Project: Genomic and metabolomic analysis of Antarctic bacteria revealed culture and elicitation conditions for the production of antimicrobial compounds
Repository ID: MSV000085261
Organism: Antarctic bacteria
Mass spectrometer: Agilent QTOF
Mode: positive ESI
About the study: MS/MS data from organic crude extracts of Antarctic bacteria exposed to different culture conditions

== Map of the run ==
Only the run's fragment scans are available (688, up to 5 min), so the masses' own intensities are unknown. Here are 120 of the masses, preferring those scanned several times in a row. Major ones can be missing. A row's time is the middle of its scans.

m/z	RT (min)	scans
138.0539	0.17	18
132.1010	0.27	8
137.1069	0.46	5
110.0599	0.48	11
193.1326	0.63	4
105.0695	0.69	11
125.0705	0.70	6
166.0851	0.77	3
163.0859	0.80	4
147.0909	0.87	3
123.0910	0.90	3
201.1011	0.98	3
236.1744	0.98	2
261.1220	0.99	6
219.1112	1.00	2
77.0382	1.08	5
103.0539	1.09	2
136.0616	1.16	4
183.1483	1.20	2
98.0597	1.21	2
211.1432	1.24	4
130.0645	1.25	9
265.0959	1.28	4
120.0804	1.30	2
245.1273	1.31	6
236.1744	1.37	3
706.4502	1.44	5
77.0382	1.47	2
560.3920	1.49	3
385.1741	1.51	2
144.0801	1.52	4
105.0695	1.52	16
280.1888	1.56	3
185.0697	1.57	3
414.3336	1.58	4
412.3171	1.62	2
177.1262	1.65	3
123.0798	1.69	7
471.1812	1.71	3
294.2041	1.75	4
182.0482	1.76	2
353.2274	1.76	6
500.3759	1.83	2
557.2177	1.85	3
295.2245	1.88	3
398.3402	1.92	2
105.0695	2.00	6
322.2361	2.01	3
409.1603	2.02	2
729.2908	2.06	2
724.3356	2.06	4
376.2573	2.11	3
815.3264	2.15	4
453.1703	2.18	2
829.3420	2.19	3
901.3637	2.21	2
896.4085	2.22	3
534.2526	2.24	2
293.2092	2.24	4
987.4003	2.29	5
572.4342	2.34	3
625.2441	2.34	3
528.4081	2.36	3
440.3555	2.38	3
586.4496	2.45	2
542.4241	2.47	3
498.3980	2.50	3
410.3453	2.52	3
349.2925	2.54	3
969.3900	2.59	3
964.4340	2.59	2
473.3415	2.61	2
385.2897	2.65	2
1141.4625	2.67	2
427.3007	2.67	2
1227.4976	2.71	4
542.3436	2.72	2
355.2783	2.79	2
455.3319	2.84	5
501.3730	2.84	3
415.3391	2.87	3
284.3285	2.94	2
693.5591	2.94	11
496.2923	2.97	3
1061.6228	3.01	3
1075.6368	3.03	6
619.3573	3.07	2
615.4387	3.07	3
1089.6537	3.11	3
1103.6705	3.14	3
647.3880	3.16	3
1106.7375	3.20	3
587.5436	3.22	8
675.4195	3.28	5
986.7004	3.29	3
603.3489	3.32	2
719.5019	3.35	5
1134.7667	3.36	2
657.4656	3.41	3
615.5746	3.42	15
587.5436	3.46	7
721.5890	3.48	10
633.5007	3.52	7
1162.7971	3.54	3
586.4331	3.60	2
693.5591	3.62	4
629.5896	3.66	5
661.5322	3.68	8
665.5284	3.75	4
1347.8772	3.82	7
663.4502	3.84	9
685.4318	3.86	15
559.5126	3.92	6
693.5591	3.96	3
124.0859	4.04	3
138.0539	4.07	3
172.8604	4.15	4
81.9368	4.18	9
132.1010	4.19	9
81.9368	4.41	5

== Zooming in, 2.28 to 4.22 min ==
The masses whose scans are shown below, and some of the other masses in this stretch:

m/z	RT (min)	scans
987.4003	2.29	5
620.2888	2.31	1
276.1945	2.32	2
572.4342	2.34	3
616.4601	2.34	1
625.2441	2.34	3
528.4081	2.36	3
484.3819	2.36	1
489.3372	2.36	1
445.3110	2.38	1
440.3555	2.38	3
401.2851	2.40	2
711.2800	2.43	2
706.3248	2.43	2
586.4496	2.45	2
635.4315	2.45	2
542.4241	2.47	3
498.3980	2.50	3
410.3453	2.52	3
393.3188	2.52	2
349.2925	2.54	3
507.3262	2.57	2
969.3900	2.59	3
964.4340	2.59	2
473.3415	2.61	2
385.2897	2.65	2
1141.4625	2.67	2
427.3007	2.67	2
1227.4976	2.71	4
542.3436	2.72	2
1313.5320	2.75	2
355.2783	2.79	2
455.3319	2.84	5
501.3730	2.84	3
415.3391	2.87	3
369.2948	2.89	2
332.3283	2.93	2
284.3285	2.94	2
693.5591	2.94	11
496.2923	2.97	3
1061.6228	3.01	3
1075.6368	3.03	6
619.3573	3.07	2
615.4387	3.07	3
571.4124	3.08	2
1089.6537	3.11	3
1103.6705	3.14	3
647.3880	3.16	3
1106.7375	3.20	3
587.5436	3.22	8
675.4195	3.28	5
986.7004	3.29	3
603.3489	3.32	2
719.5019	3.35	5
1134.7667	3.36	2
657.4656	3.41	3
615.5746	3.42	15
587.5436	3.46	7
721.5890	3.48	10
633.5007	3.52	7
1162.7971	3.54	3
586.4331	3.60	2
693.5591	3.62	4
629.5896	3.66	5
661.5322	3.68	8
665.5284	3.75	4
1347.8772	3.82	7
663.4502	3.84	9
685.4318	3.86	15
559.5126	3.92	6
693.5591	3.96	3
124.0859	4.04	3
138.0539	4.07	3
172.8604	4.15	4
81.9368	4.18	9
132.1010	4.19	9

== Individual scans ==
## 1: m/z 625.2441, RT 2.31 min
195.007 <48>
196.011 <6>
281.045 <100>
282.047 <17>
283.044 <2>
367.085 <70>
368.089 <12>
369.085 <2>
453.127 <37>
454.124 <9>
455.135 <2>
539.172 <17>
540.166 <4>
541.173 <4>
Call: [M+Na]+ of C28H42O14; best candidate, uncertain: CC1CC(=O)OC(C)CC(=O)OC(C)CC(=O)OC(C)CC(=O)OC(C)CC(=O)OC(C)CC(=O)OC(C)CC(=O)O1. (p = 0.53). Likely class: Carboxylic acids and derivatives. A better scan would help confirm this.
Possible structures for C28H42O14 [M+Na]+ (probability):
CC1CC(=O)OC(C)CC(=O)OC(C)CC(=O)OC(C)CC(=O)OC(C)CC(=O)OC(C)CC(=O)OC(C)CC(=O)O1 0.53
CCC1OC(=O)C(CC)OC(=O)C(CC)OC(=O)C(CC)OC(=O)C(CC)OC(=O)C(CC)OC(=O)C(CC)OC1=O 0.06
none of these 0.41

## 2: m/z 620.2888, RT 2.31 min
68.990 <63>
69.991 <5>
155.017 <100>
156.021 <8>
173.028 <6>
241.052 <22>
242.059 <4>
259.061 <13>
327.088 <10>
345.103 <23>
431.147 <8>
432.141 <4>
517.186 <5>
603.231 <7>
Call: Comes out with scan 1, and together they fit one molecule, C28H42O14, as [M+Na]+ there and [M+NH4]+ here. So this ion is probably C28H46NO14+.
Annotated peaks:
259.061 = C14H11O5+
345.103 = C11H21O12+
517.186 = C23H33O13+

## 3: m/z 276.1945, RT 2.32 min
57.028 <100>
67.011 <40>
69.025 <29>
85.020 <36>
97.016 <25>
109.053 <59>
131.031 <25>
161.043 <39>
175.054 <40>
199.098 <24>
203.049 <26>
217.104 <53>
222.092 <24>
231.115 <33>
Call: Ion formula C17H26NO2+; adduct and structure open. A better scan would help confirm this. Much of the strong signal is not assigned to this ion.

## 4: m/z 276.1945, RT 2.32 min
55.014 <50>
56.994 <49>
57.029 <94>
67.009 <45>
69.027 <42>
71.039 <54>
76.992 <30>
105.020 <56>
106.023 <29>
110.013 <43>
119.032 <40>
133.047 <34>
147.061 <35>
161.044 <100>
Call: Ion formula C17H26NO2+; adduct and structure open. A better scan would help confirm this. Much of the strong signal is not assigned to this ion.

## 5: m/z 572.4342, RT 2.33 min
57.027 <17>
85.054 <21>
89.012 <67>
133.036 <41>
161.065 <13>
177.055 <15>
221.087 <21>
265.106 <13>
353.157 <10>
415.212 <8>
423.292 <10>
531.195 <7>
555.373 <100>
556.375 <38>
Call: Ion formula C28H62NO10+; adduct and structure open. A better scan would help confirm this.

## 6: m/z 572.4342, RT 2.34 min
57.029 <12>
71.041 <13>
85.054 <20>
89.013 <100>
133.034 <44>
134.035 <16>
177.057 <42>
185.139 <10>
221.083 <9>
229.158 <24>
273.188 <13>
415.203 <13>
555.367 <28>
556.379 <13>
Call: Tentative composition C28H62NO10+. A better scan would help confirm this. Much of the strong signal is not assigned to this ion.

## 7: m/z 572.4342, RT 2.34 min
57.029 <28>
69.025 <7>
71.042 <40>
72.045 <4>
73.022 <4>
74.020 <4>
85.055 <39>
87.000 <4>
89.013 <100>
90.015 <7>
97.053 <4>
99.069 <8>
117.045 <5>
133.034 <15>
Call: Ion formula C28H62NO10+; adduct and structure open. A better scan would help confirm this. Much of the strong signal is not assigned to this ion.

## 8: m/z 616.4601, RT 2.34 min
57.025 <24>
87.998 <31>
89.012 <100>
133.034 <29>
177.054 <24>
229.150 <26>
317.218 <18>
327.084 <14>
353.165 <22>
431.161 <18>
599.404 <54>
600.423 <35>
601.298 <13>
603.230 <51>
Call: Tentative composition C30H66NO11+. A better scan would help confirm this.

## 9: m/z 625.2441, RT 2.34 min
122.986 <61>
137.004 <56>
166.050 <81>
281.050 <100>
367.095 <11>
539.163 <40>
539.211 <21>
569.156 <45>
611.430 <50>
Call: Ion formula C28H42NaO14+; adduct and structure open. A better scan would help confirm this.

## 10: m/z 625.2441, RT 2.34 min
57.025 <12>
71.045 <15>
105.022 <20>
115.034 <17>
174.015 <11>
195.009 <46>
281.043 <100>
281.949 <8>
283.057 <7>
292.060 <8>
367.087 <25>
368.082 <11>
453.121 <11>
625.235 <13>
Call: [M+Na]+ of C28H42O14; best candidate, uncertain: CC1CC(=O)OC(C)CC(=O)OC(C)CC(=O)OC(C)CC(=O)OC(C)CC(=O)OC(C)CC(=O)OC(C)CC(=O)O1. (p = 0.53). Likely class: Carboxylic acids and derivatives. A better scan would help confirm this.
Possible structures for C28H42O14 [M+Na]+ (probability):
CC1CC(=O)OC(C)CC(=O)OC(C)CC(=O)OC(C)CC(=O)OC(C)CC(=O)OC(C)CC(=O)OC(C)CC(=O)O1 0.53
CCC1OC(=O)C(CC)OC(=O)C(CC)OC(=O)C(CC)OC(=O)C(CC)OC(=O)C(CC)OC(=O)C(CC)OC1=O 0.06
none of these 0.41

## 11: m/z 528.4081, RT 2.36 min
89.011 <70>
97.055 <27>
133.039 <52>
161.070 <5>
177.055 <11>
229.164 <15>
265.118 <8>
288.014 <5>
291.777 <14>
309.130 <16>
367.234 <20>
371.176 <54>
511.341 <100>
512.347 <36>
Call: Ion formula C26H58NO9+; adduct and structure open. A better scan would help confirm this.

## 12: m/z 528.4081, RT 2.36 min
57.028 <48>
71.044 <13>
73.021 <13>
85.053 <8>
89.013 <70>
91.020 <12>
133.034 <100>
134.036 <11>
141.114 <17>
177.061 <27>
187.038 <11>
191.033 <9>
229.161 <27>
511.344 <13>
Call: Ion formula C26H58NO9+; adduct and structure open. A better scan would help confirm this. Much of the strong signal is not assigned to this ion.

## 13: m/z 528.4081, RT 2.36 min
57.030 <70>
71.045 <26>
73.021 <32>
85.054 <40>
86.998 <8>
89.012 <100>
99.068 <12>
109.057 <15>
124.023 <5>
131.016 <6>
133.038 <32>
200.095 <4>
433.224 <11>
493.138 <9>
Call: Tentative composition C26H58NO9+. A better scan would help confirm this. Much of the strong signal is not assigned to this ion.

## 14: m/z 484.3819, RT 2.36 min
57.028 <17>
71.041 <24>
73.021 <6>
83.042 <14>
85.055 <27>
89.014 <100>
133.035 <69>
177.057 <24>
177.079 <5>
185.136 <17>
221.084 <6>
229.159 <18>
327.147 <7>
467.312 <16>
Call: Ion formula C24H54NO8+; adduct and structure open. A better scan would help confirm this. Much of the strong signal is not assigned to this ion.

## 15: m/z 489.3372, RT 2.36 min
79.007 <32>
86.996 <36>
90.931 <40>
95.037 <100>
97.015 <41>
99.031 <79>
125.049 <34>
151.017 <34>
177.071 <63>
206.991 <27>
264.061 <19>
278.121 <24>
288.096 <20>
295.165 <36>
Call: Tentative composition C24H50NaO8+. This ion alone may not settle the call.

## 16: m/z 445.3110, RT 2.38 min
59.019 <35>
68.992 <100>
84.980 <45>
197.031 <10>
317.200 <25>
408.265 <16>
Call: Ion formula C22H46NaO7+; adduct and structure open. This ion alone may not settle the call.

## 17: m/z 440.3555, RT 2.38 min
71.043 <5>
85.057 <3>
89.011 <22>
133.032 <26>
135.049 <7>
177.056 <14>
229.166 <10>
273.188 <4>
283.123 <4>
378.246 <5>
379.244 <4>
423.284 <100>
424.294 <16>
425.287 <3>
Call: Ion formula C22H50NO7+; adduct and structure open. A better scan would help confirm this. Much of the strong signal is not assigned to this ion.

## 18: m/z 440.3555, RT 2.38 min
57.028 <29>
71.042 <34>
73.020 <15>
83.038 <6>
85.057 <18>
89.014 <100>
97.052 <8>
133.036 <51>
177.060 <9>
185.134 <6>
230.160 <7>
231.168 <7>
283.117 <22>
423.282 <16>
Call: Tentative composition C22H50NO7+. A better scan would help confirm this. Much of the strong signal is not assigned to this ion.

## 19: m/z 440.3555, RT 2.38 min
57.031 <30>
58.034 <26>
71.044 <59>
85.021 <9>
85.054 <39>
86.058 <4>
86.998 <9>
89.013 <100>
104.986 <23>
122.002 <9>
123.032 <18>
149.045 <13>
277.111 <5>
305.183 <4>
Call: Tentative composition C22H50NO7+. A better scan would help confirm this. Much of the strong signal is not assigned to this ion.

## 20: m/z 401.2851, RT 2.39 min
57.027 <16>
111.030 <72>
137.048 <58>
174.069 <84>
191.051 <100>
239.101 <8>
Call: Tentative composition C20H42NaO6+. This ion alone may not settle the call.

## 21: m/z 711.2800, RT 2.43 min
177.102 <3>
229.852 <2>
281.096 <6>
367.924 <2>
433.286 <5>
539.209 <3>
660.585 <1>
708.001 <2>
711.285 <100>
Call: Ion C32H48NaO16+, likely [M+Na]+ of C32H48O16; structure open. A better scan would help confirm this. (p = 0.92).
Possible structures for C32H48O16 [M+Na]+ (probability):
CC1CC(=O)OC(C)CC(=O)OC(C)CC(=O)OC(C)CC(=O)OC(C)CC(=O)OC(C)CC(=O)OC(C)CC(=O)OC(C)CC(=O)O1 0.41
CCC1OC(=O)C(CC)OC(=O)C(CC)OC(=O)C(CC)OC(=O)C(CC)OC(=O)C(CC)OC(=O)C(CC)OC(=O)C(CC)OC1=O 0.07
none of these 0.52

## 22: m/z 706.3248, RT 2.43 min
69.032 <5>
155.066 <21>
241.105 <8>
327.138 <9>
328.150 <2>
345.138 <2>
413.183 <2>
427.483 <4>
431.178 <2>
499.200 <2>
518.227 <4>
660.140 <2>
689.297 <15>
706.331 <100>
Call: Comes out with scan 21, and together they fit one molecule, C32H48O16, as [M+Na]+ there and [M+NH4]+ here. That would make the ion C32H52NO16+.
Annotated peaks:
69.032 = C4H5O+
241.105 = C12H17O5+
327.138 = C23H19O2+
345.138 = C12H25O11+
413.183 = C20H29O9+
499.200 = C20H35O14+
689.297 = C32H49O16+ (loss of NH3)
706.331 = C32H52NO16+ (precursor)

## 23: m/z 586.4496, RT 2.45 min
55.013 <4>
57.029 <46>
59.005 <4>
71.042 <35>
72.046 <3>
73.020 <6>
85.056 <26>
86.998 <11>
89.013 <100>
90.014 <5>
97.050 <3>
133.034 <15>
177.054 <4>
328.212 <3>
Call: Ion formula C29H64NO10+; adduct and structure open. A better scan would help confirm this. Much of the strong signal is not assigned to this ion.

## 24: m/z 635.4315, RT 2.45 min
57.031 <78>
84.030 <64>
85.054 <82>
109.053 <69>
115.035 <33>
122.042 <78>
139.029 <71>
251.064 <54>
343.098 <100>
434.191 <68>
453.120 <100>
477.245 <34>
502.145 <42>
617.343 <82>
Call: Ion formula C31H64NaO11+; adduct and structure open. This ion alone may not settle the call.

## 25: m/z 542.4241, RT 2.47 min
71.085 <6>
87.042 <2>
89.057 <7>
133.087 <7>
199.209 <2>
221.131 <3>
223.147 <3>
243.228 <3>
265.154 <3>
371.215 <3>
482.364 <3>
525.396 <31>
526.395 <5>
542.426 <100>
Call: Ion C27H60NO9+, likely [M+NH4]+ of C27H56O9; structure open. (p = 0.90). Likely class: Organooxygen compounds.
Annotated peaks:
71.085 = C5H11+
87.042 = C4H7O2+
133.087 = C6H13O3+
221.131 = C17H17+
223.147 = C17H19+
482.364 = C24H52NO8+ (loss of C3H8O)
525.396 = C27H57O9+ (loss of NH3)
526.395 = C26H56NO9+ (loss of CH4)
542.426 = C27H60NO9+ (precursor)
Possible structures for C27H56O9 [M+NH4]+ (probability):
CCCCCCCCCCCOCCOCCOCCOCCOCCOCCOCCOCCO 0.49
none of these 0.51

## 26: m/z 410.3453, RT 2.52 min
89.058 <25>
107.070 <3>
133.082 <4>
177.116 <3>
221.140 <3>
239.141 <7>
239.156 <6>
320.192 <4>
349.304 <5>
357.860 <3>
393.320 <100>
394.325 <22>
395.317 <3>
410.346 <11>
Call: Ion formula C21H48NO6+; adduct and structure open. This ion alone may not settle the call. (p = 0.92).
Annotated peaks:
393.320 = C21H45O6+ (loss of NH3)
410.346 = C21H48NO6+ (precursor)

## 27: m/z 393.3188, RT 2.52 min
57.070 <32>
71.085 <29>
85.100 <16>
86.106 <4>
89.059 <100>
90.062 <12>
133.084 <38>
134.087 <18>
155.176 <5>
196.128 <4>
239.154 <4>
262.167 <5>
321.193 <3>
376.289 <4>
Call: Tentatively 2-[2-[2-[2-(2-undecoxyethoxy)ethoxy]ethoxy]ethoxy]ethanol, CCCCCCCCCCCOCCOCCOCCOCCOCCO or a related isomer (C21H44O6, [M+H]+). (p = 0.69). Likely class: Organooxygen compounds.
Annotated peaks:
57.070 = C4H9+
71.085 = C5H11+
85.100 = C6H13+

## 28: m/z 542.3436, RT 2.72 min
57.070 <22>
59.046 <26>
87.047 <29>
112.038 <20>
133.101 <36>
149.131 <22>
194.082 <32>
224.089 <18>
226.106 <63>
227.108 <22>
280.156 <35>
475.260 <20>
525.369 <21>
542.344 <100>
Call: By mass alone: 133.101 C10H13+, 57.070 C4H9+.

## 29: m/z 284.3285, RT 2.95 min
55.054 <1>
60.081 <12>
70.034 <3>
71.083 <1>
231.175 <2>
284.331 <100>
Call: Ion formula C19H42N+; adduct and structure open. (p = 1.00). Likely class: Organonitrogen compounds.
Annotated peaks:
55.054 = C4H7+
60.081 = C3H10N+
284.331 = C19H42N+ (precursor)

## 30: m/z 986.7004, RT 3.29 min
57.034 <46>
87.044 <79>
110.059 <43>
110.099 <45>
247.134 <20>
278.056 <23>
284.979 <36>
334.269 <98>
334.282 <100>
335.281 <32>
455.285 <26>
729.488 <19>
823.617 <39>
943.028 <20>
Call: By mass alone: 87.044 C4H7O2+, 57.034 C3H5O+.

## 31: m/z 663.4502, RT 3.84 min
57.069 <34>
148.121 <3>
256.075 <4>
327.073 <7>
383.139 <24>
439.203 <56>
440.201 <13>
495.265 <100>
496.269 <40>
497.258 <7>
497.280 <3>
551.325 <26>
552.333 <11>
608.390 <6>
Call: Level 3: C42H63O4P | [M+H]+ | Tris(2,4-di-tert-butylphenyl)phosphate or isomer | CC(C)(C)c1ccc(OP(=O)(Oc2ccc(C(C)(C)C)cc2C(C)(C)C)Oc2ccc(C(C)(C)C)cc2C(C)(C)C)c(C(C)(C)C)c1. (Organic phosphoric acids and derivatives).
Annotated peaks:
383.139 = C22H24O4P+
439.203 = C26H32O4P+
495.265 = C30H40O4P+
551.325 = C34H48O4P+

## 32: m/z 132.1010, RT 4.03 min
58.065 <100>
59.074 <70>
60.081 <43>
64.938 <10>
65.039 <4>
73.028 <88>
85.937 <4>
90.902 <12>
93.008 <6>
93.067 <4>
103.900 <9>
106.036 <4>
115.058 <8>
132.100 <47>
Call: Ion formula C6H14NO2+; adduct and structure open. (p = 1.00). Likely class: Organonitrogen compounds.
Annotated peaks:
58.065 = C3H8N+ (loss of C3H6O2)
60.081 = C3H10N+ (loss of C3H4O2)
65.039 = C5H5+
73.028 = C3H5O2+ (loss of C3H9N)
132.100 = C6H14NO2+ (precursor)
Possible structures for C6H13NO2 [M+H]+ (probability):
Beta-alanine betaine, C[N+](C)(C)CCC(=O)[O-] 0.52
none of these 0.48

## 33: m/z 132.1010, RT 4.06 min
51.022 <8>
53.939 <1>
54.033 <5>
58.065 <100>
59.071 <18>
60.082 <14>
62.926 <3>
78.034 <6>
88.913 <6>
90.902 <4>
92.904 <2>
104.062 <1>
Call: Ion formula C6H14NO2+; adduct and structure open. (p = 1.00). Likely class: Organonitrogen compounds.
Annotated peaks:
51.022 = C4H3+
54.033 = C3H4N+
58.065 = C3H8N+ (loss of C3H6O2)
60.082 = C3H10N+ (loss of C3H4O2)
Possible structures for C6H13NO2 [M+H]+ (probability):
Beta-alanine betaine, C[N+](C)(C)CCC(=O)[O-] 0.50
none of these 0.50

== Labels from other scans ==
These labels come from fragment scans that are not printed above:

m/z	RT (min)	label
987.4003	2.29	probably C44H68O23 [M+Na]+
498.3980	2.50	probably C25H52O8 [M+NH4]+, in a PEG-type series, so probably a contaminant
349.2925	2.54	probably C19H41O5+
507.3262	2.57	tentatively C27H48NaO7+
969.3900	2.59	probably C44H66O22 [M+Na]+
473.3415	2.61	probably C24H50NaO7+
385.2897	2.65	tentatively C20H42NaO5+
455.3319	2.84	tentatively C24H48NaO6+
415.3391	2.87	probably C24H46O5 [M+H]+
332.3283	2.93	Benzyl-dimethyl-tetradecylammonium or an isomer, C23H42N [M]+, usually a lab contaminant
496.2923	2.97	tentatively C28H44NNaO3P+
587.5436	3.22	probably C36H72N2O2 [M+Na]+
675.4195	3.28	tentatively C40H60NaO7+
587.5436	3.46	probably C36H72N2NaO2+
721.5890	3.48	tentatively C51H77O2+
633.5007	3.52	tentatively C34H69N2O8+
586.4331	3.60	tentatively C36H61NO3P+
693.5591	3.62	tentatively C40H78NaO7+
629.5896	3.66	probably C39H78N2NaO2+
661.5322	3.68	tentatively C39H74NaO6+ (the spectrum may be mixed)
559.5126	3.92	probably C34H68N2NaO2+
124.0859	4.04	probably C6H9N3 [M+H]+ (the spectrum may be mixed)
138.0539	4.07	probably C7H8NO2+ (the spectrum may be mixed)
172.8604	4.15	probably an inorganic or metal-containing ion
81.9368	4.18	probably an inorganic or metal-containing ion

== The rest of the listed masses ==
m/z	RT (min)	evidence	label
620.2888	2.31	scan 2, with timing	probably [M+NH4]+ of the molecule that gives 625.2441 (C28H42O14), usually a lab contaminant
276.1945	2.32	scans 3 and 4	probably C17H26NO2+ (the spectrum may be mixed)
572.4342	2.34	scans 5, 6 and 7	probably C28H62NO10+, in a PEG-type series, so probably a contaminant
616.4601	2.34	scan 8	tentatively C30H66NO11+, in a PEG-type series, so probably a contaminant
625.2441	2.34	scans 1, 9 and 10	tentatively CC1CC(=O)OC(C)CC(=O)OC(C)CC(=O)OC(C)CC(=O)OC(C)CC(=O)OC(C)CC(=O)OC(C)CC(=O)O1, C28H42O14 [M+Na]+, usually a lab contaminant
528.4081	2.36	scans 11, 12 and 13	probably C26H58NO9+, in a PEG-type series, so probably a contaminant
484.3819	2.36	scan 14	probably C24H54NO8+ (the spectrum may be mixed), in a PEG-type series, so probably a contaminant
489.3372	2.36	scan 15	tentatively C24H50NaO8+
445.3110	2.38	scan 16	probably C22H46NaO7+
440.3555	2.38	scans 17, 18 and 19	probably C22H50NO7+ (the spectrum may be mixed), in a PEG-type series, so probably a contaminant
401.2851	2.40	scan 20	tentatively C20H42NaO6+
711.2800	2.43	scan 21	probably C32H48O16 [M+Na]+
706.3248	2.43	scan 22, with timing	probably [M+NH4]+ of the molecule that gives 711.2800 (C32H48O16)
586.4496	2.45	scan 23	probably C29H64NO10+ (the spectrum may be mixed), in a PEG-type series, so probably a contaminant
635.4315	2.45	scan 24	probably C31H64NaO11+
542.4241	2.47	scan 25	probably C27H56O9 [M+NH4]+, in a PEG-type series, so probably a contaminant
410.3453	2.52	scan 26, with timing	probably [M+NH4]+ of the molecule that gives 393.3188 (C21H44O6), usually a lab contaminant
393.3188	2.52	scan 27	tentatively 2-[2-[2-[2-(2-undecoxyethoxy)ethoxy]ethoxy]ethoxy]ethanol or an isomer, C21H44O6 [M+H]+, usually a lab contaminant
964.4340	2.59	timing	probably [M+NH4]+ of the molecule that gives 969.3900 (C44H66O22)
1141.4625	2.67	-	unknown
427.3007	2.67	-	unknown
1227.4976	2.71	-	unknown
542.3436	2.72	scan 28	unknown
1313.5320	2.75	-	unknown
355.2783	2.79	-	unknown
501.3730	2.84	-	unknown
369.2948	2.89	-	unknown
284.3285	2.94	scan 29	C19H42N+
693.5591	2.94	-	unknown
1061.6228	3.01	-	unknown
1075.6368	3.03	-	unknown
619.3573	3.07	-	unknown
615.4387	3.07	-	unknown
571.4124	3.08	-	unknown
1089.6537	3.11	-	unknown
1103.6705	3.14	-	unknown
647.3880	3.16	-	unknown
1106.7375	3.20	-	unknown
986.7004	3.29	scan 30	unknown
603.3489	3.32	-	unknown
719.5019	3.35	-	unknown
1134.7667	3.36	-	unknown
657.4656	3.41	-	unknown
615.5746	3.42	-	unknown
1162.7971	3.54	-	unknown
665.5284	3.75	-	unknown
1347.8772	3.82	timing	probably [2M+Na]+ of the molecule that gives 663.4502 (tentatively Tris(2,4-di-tert-butylphenyl)phosphate or an isomer), usually a lab contaminant
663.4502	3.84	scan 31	tentatively Tris(2,4-di-tert-butylphenyl)phosphate or an isomer, C42H63O4P [M+H]+, usually a lab contaminant
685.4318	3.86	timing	probably [M+Na]+ of the molecule that gives 663.4502 (tentatively Tris(2,4-di-tert-butylphenyl)phosphate or an isomer), usually a lab contaminant
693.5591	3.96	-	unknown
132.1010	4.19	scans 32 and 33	C6H14NO2+

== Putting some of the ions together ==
- At 2.34 min, 2 masses probably come from one molecule, tentatively CC1CC(=O)OC(C)CC(=O)OC(C)CC(=O)OC(C)CC(=O)OC(C)CC(=O)OC(C)CC(=O)OC(C)CC(=O)O1 (C28H42O14), usually a lab contaminant: 625.2441 [M+Na]+ and 620.2888 [M+NH4]+.
- At 2.43 min, 2 masses probably come from one molecule, C32H48O16: 711.2800 [M+Na]+ and 706.3248 [M+NH4]+.
- At 2.52 min, 2 masses probably come from one molecule, tentatively 2-[2-[2-[2-(2-undecoxyethoxy)ethoxy]ethoxy]ethoxy]ethanol or an isomer (C21H44O6), usually a lab contaminant: 393.3188 [M+H]+ and 410.3453 [M+NH4]+.
- At 2.59 min, 2 masses probably come from one molecule, C44H66O22: 969.3900 [M+Na]+ and 964.4340 [M+NH4]+.
- At 3.84 min, 3 masses probably come from one molecule, tentatively Tris(2,4-di-tert-butylphenyl)phosphate or an isomer (C42H63O4P), usually a lab contaminant: 663.4502 [M+H]+, 685.4318 [M+Na]+ and 1347.8772 [2M+Na]+.